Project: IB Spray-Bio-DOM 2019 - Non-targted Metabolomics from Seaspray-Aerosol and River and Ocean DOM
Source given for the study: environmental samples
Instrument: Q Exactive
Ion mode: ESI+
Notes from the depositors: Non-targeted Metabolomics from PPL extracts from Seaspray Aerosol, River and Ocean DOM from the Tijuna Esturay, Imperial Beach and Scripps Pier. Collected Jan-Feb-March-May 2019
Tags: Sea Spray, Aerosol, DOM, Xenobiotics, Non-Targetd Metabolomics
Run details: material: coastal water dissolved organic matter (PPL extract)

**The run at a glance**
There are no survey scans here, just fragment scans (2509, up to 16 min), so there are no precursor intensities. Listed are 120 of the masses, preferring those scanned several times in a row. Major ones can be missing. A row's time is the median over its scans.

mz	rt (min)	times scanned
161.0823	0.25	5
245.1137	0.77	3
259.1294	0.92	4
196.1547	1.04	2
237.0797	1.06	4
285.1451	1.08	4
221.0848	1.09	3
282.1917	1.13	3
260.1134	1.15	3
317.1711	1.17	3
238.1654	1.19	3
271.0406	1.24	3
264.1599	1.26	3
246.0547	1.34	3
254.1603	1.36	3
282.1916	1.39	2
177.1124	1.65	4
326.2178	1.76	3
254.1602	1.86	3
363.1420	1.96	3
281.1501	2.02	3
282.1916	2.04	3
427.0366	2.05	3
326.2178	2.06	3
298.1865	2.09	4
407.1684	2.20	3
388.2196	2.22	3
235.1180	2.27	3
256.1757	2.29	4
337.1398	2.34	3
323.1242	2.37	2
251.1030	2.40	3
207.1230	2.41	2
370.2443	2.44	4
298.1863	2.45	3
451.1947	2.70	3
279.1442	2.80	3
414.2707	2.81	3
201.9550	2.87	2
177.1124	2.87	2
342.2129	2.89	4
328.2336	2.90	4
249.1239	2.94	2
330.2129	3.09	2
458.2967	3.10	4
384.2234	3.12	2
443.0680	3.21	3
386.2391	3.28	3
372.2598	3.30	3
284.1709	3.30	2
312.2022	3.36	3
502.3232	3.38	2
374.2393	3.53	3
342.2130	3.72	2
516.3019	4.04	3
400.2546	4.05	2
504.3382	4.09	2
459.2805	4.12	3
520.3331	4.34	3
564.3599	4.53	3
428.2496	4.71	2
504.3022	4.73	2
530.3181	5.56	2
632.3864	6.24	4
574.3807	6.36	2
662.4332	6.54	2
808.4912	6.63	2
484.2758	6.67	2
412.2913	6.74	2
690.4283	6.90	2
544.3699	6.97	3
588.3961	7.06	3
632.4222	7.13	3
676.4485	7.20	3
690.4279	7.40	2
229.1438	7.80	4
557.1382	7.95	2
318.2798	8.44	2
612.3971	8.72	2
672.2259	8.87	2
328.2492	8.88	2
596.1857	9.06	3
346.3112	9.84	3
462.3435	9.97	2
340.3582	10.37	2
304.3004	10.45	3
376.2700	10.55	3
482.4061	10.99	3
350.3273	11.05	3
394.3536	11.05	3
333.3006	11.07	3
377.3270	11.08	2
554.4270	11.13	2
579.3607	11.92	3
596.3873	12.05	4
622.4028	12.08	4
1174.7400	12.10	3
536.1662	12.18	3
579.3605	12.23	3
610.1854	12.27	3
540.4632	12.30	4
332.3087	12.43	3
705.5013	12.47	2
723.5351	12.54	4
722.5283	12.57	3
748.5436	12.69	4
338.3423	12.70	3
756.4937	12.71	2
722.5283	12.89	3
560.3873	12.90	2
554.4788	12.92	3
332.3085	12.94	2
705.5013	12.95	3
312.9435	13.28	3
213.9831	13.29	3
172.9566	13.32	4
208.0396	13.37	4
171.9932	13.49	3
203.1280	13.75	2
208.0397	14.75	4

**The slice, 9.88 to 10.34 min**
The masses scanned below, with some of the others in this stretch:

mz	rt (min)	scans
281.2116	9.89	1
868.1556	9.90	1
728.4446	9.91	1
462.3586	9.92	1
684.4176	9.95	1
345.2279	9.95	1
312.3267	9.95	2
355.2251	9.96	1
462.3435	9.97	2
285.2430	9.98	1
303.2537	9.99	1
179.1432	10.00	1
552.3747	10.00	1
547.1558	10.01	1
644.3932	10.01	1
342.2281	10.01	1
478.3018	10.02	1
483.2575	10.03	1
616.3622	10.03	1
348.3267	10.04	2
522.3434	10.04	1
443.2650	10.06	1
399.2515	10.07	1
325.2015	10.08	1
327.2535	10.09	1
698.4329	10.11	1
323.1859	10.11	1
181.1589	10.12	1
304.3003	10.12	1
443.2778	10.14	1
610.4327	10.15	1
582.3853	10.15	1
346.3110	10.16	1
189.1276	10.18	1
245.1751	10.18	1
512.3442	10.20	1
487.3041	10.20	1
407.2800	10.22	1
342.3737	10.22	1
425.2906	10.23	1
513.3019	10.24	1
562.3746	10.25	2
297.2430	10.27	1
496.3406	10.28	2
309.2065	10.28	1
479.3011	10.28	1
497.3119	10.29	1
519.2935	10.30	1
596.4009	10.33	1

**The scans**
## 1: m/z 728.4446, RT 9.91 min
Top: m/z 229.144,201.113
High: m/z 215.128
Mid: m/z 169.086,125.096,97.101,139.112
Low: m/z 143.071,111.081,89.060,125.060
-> Tentative formulas, best first: C34H66NO15+, score 0.53. Top candidate: [M+NH4]+ of C34H62O15. Assuming C34H66NO15+: fragments: 229.144 C12H21O4+, 215.128 C11H19O4+, 201.113 C10H17O4+, 169.086 C9H13O3+, 143.071 C7H11O3+, 139.112 C9H15O+, 125.096 C8H13O+, 111.081 C7H11O+, 97.101 C7H13+.

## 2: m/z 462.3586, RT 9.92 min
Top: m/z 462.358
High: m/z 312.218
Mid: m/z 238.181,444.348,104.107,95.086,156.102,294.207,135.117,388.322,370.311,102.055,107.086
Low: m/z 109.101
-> The ion is C28H48NO4+. Confidence 0.99.
Assigned peaks: 95.086 C7H11+ | 102.055 C4H8NO2+ | 104.107 C5H14NO+ | 107.086 C8H11+ | 109.101 C8H13+ | 135.117 C10H15+ | 156.102 C8H14NO2+ | 238.181 C14H24NO2+ | 294.207 C17H28NO3+ | 312.218 C17H30NO4+ | 370.311 C25H40NO+ (loss of C3H8O3) | 388.322 C25H42NO2+ (loss of C3H6O2) | 444.348 C28H46NO3+ (loss of H2O) | 462.358 C28H48NO4+ (precursor)

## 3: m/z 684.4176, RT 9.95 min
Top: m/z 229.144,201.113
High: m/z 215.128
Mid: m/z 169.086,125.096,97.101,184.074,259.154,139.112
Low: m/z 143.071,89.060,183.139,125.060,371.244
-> Tentative formulas, best first: C32H62NO14+, score 0.67. Top candidate: [M+NH4]+ of C32H58O14. Assuming C32H62NO14+: fragments: 259.154 C13H23O5+, 229.144 C12H21O4+, 215.128 C11H19O4+, 201.113 C10H17O4+, 169.086 C9H13O3+, 143.071 C7H11O3+, 139.112 C9H15O+, 125.096 C8H13O+, 97.101 C7H13+, 89.060 C4H9O2+.

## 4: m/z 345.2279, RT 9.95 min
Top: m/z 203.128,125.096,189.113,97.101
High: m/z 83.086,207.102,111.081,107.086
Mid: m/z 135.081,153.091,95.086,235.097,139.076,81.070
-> Ion C18H33O6+, likely [M+H]+ of C18H32O6; structure open. Confidence 0.94. Class: Fatty Acyls.
Assigned peaks: 81.070 C6H9+ | 83.086 C6H11+ | 95.086 C7H11+ | 97.101 C7H13+ | 107.086 C8H11+ | 111.081 C7H11O+ | 125.096 C8H13O+ | 135.081 C9H11O+ | 139.076 C8H11O2+ | 153.091 C9H13O2+ | 189.113 C9H17O4+ | 203.128 C10H19O4+

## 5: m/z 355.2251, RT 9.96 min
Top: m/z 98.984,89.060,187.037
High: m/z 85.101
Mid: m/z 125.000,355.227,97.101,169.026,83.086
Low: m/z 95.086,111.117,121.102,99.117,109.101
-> Tentatively 2-(2-dodecoxyethoxy)ethyl dihydrogen phosphate, CCCCCCCCCCCCOCCOCCOP(=O)(O)O or a related isomer (C16H35O6P, [M+H]+). Confidence 0.51. Class: Organic phosphoric acids and derivatives.
Assigned peaks: 83.086 C6H11+ | 85.101 C6H13+ | 89.060 C4H9O2+ | 95.086 C7H11+ | 97.101 C7H13+ | 98.984 H4O4P+ | 111.117 C8H15+ | 125.000 C2H6O4P+ | 169.026 C4H10O5P+ | 187.037 C4H12O6P+ | 355.227 C16H36O6P+ (precursor)
Structure candidates for C16H35O6P [M+H]+, most likely first: 0.27 2-(2-dodecoxyethoxy)ethyl dihydrogen phosphate, CCCCCCCCCCCCOCCOCCOP(=O)(O)O | 0.73 none of these

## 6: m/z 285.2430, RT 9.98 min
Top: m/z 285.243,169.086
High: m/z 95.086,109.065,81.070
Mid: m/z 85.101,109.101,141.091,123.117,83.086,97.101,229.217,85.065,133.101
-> Best ion formula, uncertain: C17H33O3+. Confidence 0.89.
Assigned peaks: 81.070 C6H9+ | 83.086 C6H11+ | 85.065 C5H9O+ | 85.101 C6H13+ | 95.086 C7H11+ | 97.101 C7H13+ | 109.065 C7H9O+ | 109.101 C8H13+ | 123.117 C9H15+ | 141.091 C8H13O2+ | 229.217 C14H29O2+ (loss of C3H4O) | 285.243 C17H33O3+ (precursor)

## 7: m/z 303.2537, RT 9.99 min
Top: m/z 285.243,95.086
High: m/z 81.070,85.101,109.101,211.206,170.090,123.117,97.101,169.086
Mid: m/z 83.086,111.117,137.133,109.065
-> Tentatively the lipid MG 14:0 (C17H34O4, [M+H]+). Confidence 0.62.
Assigned peaks: 81.070 C6H9+ | 83.086 C6H11+ | 85.101 C6H13+ | 95.086 C7H11+ | 97.101 C7H13+ | 109.065 C7H9O+ | 109.101 C8H13+ | 111.117 C8H15+ | 123.117 C9H15+ | 137.133 C10H17+ | 211.206 C14H27O+ (loss of C3H8O3) | 285.243 C17H33O3+ (loss of H2O)

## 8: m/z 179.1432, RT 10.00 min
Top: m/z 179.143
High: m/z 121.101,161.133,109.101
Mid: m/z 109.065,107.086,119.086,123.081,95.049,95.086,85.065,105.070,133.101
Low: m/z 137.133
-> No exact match. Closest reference: 10-Hydroxydecanoic acid, O=C(O)CCCCCCCCCO ([M+H-2H2O]+ 153.1274), shifted by +26.0157 (+C2H2). Ion formula C12H19O+. Probably C2H2 more (two carbons and a double bond); the site is not known. The formula is firmer than the structure.
Assigned peaks: 85.065 C5H9O+ (loss of C7H10) | 95.049 C6H7O+ (loss of C6H12) | 95.086 C7H11+ (loss of C5H8O) | 105.070 C8H9+ (loss of C4H10O) | 107.086 C8H11+ (loss of C4H8O) | 109.065 C7H9O+ (loss of C5H10) | 109.101 C8H13+ (loss of C4H6O) | 119.086 C9H11+ (loss of C3H8O) | 121.101 C9H13+ (loss of C3H6O) | 123.081 C8H11O+ (loss of C4H8) | 137.133 C10H17+ (loss of C2H2O) | 161.133 C12H17+ (loss of H2O) | 179.143 C12H19O+ (precursor)

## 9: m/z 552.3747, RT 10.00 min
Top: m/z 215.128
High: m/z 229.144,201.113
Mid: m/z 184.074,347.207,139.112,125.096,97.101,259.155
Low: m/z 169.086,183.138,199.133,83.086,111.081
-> Ion C27H54NO10+, likely [M+NH4]+ of C27H50O10; structure open. Confidence 0.99.
Assigned peaks: 97.101 C7H13+ | 125.096 C8H13O+ | 139.112 C9H15O+ | 169.086 C9H13O3+ | 183.138 C11H19O2+ | 199.133 C11H19O3+ | 201.113 C10H17O4+ | 215.128 C11H19O4+ | 229.144 C12H21O4+ | 259.155 C13H23O5+ | 347.207 C17H31O7+

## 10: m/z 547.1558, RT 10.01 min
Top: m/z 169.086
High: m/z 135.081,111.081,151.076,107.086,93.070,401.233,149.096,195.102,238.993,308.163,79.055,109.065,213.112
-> Fragments with one fitting formula: 169.086 C9H13O3+, 151.076 C9H11O2+, 149.096 C10H13O+, 135.081 C9H11O+, 111.081 C7H11O+, 109.065 C7H9O+, 107.086 C8H11+, 93.070 C7H9+, 79.055 C6H7+.

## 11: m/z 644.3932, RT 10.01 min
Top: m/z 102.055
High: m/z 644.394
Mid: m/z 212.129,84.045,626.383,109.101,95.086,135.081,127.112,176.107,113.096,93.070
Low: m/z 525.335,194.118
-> Mass differences fit H2O to 626.383. Tentative formulas, best first: C33H59NO9P+, score 0.69; C35H54N3O8+, score 0.20; C38H55NNaO6+, score 0.08. Top candidate: [M+H]+ of C33H58NO9P. Assuming C33H59NO9P+: fragments: 626.383 C33H57NO8P+, 525.335 C29H50O6P+, 212.129 C11H18NO3+, 194.118 C11H16NO2+, 176.107 C11H14NO+, 135.081 C9H11O+, 127.112 C8H15O+, 113.096 C7H13O+, 109.101 C8H13+, 102.055 C4H8NO2+, 95.086 C7H11+, 93.070 C7H9+, 84.045 C4H6NO+.

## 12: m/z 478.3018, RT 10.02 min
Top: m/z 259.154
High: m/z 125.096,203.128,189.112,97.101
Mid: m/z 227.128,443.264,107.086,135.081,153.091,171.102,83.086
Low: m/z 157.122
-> Best ion formula, uncertain: C23H44NO9+.
Assigned peaks: 83.086 C6H11+ | 97.101 C7H13+ | 107.086 C8H11+ | 125.096 C8H13O+ | 135.081 C9H11O+ | 153.091 C9H13O2+ | 157.122 C9H17O2+ | 171.102 C9H15O3+ | 189.112 C9H17O4+ | 203.128 C10H19O4+ | 227.128 C12H19O4+ | 259.154 C13H23O5+ | 443.264 C23H39O8+ (loss of H2O + NH3)

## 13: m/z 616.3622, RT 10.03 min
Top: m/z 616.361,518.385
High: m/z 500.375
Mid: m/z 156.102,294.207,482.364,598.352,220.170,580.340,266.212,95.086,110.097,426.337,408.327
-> Mass differences fit H2O to 598.352, 2 H2O to 580.340, H3PO4 to 518.385. Fragments with one fitting formula: 156.102 C8H14NO2+, 110.097 C7H12N+, 95.086 C7H11+. Tentative formulas, best first: C33H55KNO7+, score 0.29.

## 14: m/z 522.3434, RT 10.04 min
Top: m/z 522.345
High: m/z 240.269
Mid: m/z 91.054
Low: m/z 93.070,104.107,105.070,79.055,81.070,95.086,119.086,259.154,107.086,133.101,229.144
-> Best ion formula, uncertain: C29H48NO7+. Confidence 0.72.
Assigned peaks: 79.055 C6H7+ | 81.070 C6H9+ | 91.054 C7H7+ | 93.070 C7H9+ | 95.086 C7H11+ | 104.107 C5H14NO+ | 105.070 C8H9+ | 107.086 C8H11+ | 119.086 C9H11+ | 229.144 C12H21O4+ | 240.269 C16H34N+ | 259.154 C13H23O5+ | 522.345 C29H48NO7+ (precursor)

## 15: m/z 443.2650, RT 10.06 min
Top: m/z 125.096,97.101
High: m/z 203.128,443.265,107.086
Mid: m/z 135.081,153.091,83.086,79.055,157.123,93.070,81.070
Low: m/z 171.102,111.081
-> Ion C23H39O8+, likely [M+H]+ of C23H38O8; structure open. Confidence 0.74.
Assigned peaks: 79.055 C6H7+ | 81.070 C6H9+ | 83.086 C6H11+ | 93.070 C7H9+ | 97.101 C7H13+ | 107.086 C8H11+ | 125.096 C8H13O+ | 135.081 C9H11O+ | 153.091 C9H13O2+ | 157.123 C9H17O2+ | 171.102 C9H15O3+ | 203.128 C10H19O4+ | 443.265 C23H39O8+ (precursor)

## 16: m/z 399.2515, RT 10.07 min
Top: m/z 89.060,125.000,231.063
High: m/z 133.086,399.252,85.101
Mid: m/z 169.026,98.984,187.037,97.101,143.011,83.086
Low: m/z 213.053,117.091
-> Tentatively 2-[2-(2-dodecoxyethoxy)ethoxy]ethyl dihydrogen phosphate, CCCCCCCCCCCCOCCOCCOCCOP(=O)(O)O or a related isomer (C18H39O7P, [M+H]+). Confidence 0.50. Class: Organic phosphoric acids and derivatives.
Assigned peaks: 83.086 C6H11+ | 85.101 C6H13+ | 89.060 C4H9O2+ | 97.101 C7H13+ | 98.984 H4O4P+ | 117.091 C6H13O2+ | 125.000 C2H6O4P+ | 143.011 C2H8O5P+ | 169.026 C4H10O5P+ | 187.037 C4H12O6P+ | 213.053 C6H14O6P+ | 231.063 C6H16O7P+ | 399.252 C18H40O7P+ (precursor)
Structure candidates for C18H39O7P [M+H]+, most likely first: 0.39 2-[2-(2-dodecoxyethoxy)ethoxy]ethyl dihydrogen phosphate, CCCCCCCCCCCCOCCOCCOCCOP(=O)(O)O | 0.61 none of these

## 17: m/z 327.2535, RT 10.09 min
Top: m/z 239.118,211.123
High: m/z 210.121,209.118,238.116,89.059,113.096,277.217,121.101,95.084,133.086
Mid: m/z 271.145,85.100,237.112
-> The ion is C19H35O4+. A better scan would help confirm this.

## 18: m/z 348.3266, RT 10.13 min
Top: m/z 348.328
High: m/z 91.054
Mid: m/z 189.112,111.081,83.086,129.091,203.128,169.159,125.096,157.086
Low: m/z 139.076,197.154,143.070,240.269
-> The ion is C23H42NO+. Confidence 0.98. Class: Benzene and substituted derivatives. A better scan would help confirm this.
Assigned peaks: 83.086 C6H11+ | 91.054 C7H7+ | 111.081 C7H11O+ | 125.096 C8H13O+ | 169.159 C11H21O+ | 240.269 C16H34N+ | 348.328 C23H42NO+ (precursor)
Structure candidates for C23H42NO [M]+, most likely first: 0.04 CCCCCCCCCCCCCC(O)[N+](C)(C)Cc1ccccc1 (in silico) | 0.03 benzyl-(1-hydroxytetradecan-2-yl)-dimethylazanium, CCCCCCCCCCCCC(CO)[N+](C)(C)Cc1ccccc1 | 0.03 CCCCCCCCCCC(O)CCC[N+](C)(C)Cc1ccccc1 (in silico) | 0.03 CCCCCCCCCCCCC(O)C[N+](C)(C)Cc1ccccc1 (in silico) | 0.87 none of these

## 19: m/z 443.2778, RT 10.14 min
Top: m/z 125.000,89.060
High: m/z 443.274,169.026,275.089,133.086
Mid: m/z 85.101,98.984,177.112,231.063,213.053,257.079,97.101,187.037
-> Fragments with one fitting formula: 97.101 C7H13+, 89.060 C4H9O2+, 85.101 C6H13+. Often a marker: 89.060 (polyethylene glycol unit); isomers are possible. Tentative formulas, best first: C20H44O8P+, score 0.20; C25H40NaO5+, score 0.08.

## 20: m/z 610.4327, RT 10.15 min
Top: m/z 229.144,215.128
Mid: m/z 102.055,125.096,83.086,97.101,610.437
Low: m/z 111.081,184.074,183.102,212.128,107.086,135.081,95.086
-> Best ion formula, uncertain: C34H60NO8+. A better scan would help confirm this. Confidence 0.77.
Assigned peaks: 83.086 C6H11+ | 97.101 C7H13+ | 102.055 C4H8NO2+ | 111.081 C7H11O+ | 125.096 C8H13O+ | 183.102 C10H15O3+ | 215.128 C11H19O4+ | 229.144 C12H21O4+ | 610.437 C34H60NO8+ (precursor)

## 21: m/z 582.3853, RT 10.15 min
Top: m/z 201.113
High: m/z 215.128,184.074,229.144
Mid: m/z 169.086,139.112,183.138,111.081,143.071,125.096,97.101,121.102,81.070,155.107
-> Fragments with one fitting formula: 169.086 C9H13O3+, 155.107 C9H15O2+, 143.071 C7H11O3+, 139.112 C9H15O+, 125.096 C8H13O+, 121.102 C9H13+, 111.081 C7H11O+, 97.101 C7H13+, 81.070 C6H9+.

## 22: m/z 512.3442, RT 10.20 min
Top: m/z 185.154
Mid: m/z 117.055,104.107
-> Tentative formulas, best first: C24H50NO10+, score 0.77. Assuming C24H50NO10+: assigned product ions: 185.154 C11H21O2+, 117.055 C5H9O3+.

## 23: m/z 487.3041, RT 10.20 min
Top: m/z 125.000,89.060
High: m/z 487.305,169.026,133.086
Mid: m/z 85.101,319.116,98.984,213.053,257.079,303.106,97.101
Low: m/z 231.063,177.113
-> Tentatively CCCCCCCCCCCCOCCOCCOCCOCCOCCOP(=O)(O)O or a related isomer (C22H47O9P, [M+H]+). Confidence 0.65. Class: Organic phosphoric acids and derivatives.
Assigned peaks: 85.101 C6H13+ | 89.060 C4H9O2+ | 97.101 C7H13+ | 98.984 H4O4P+ | 125.000 C2H6O4P+ | 169.026 C4H10O5P+ | 177.113 C8H17O4+ | 213.053 C6H14O6P+ | 231.063 C6H16O7P+ | 257.079 C8H18O7P+ | 319.116 C10H24O9P+ | 487.305 C22H48O9P+ (precursor)

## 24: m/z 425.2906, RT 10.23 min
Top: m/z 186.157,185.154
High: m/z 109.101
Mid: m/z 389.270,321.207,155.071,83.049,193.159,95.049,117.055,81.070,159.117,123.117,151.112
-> Ion C24H41O6+, likely [M+H]+ of C24H40O6; structure open. Confidence 0.86.
Assigned peaks: 81.070 C6H9+ | 83.049 C5H7O+ | 95.049 C6H7O+ | 109.101 C8H13+ | 117.055 C5H9O3+ | 123.117 C9H15+ | 151.112 C10H15O+ | 155.071 C8H11O3+ | 159.117 C12H15+ | 185.154 C11H21O2+ | 193.159 C13H21O+ | 321.207 C19H29O4+ | 389.270 C24H37O4+ (loss of 2 H2O)

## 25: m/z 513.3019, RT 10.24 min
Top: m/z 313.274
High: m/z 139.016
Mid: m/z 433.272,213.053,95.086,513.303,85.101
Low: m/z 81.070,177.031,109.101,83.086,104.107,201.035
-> Fragments with one fitting formula: 95.086 C7H11+, 85.101 C6H13+. Tentative formulas, best first: C29H46NaO4S+, score 0.10.

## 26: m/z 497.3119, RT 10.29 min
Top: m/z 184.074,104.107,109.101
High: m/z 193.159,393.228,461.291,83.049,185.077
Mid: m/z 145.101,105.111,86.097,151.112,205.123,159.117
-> Mass differences fit 2 H2O to 461.291. Fragments with one fitting formula: 159.117 C12H15+, 151.112 C10H15O+, 145.101 C11H13+, 109.101 C8H13+, 104.107 C5H14NO+, 86.097 C5H12N+, 83.049 C5H7O+. Often a marker: 104.107 (choline); isomers are possible.

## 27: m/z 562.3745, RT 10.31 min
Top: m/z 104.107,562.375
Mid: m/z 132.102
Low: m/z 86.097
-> Best ion formula, uncertain: C32H52NO7+. Confidence 0.85. Class: Glycerolipids.
Assigned peaks: 86.097 C5H12N+ | 104.107 C5H14NO+ | 132.102 C6H14NO2+ | 562.375 C32H52NO7+ (precursor)

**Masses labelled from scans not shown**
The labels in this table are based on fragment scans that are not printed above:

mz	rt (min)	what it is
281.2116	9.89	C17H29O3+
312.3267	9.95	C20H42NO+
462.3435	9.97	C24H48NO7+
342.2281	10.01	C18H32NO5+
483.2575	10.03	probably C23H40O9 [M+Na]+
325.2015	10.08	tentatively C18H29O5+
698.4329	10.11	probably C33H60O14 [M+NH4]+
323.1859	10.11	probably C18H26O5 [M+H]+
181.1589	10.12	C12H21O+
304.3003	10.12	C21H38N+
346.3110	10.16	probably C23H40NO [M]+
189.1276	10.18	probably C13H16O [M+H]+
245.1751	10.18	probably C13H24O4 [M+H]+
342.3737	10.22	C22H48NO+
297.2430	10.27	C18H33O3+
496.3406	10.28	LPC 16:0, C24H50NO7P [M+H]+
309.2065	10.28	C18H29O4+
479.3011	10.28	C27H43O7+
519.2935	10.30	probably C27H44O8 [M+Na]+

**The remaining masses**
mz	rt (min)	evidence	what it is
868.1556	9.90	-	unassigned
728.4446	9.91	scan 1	unassigned
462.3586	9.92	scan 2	C28H48NO4+
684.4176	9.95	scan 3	unassigned
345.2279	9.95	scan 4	probably C18H32O6 [M+H]+
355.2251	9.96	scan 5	tentatively 2-(2-dodecoxyethoxy)ethyl dihydrogen phosphate or an isomer, C16H35O6P [M+H]+, usually a lab contaminant
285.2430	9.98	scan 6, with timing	probably [M+H-H2O]+ of the molecule that gives 303.2537 (tentatively MG 14:0)
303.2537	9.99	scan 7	tentatively MG 14:0, C17H34O4 [M+H]+
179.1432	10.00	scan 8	C12H19O+
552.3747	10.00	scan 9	probably C27H50O10 [M+NH4]+
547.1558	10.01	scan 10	unassigned
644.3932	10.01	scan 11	unassigned
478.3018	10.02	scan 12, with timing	probably [M+NH4]+ of the molecule that gives 483.2575 (C23H40O9)
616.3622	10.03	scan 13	unassigned
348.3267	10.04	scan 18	probably C23H42NO+
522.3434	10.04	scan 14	tentatively C29H48NO7+
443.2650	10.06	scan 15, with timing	probably [M+H-H2O]+ of the molecule that gives 483.2575 (C23H40O9)
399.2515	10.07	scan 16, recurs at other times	tentatively 2-[2-(2-dodecoxyethoxy)ethoxy]ethyl dihydrogen phosphate or an isomer, C18H39O7P [M+H]+, usually a lab contaminant (perhaps background, or a peak's tail)
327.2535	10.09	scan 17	probably C19H35O4+
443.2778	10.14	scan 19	unassigned
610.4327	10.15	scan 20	tentatively C34H60NO8+
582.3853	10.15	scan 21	unassigned
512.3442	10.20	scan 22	unassigned
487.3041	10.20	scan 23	tentatively CCCCCCCCCCCCOCCOCCOCCOCCOCCOP(=O)(O)O or an isomer, C22H47O9P [M+H]+, usually a lab contaminant
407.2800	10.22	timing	probably [M+H-H2O]+ of the molecule that gives 425.2906 (C24H40O6)
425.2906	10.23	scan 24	probably C24H40O6 [M+H]+
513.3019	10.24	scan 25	unassigned
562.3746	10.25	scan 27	tentatively C32H52NO7+
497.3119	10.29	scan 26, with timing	probably [M+H]+ of the molecule that gives 519.2935 (C27H44O8)
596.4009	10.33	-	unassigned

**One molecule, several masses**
- At 9.99 min, 2 masses probably come from one molecule, tentatively MG 14:0 (C17H34O4): 303.2537 [M+H]+ and 285.2430 [M+H-H2O]+.
- At 10.03 min, 3 masses probably come from one molecule, C23H40O9: 483.2575 [M+Na]+, 478.3018 [M+NH4]+ and 443.2650 [M+H-H2O]+.
- At 10.23 min, 2 masses probably come from one molecule, C24H40O6: 425.2906 [M+H]+ and 407.2800 [M+H-H2O]+.
- At 10.30 min, 2 masses probably come from one molecule, C27H44O8: 519.2935 [M+Na]+ and 497.3119 [M+H]+.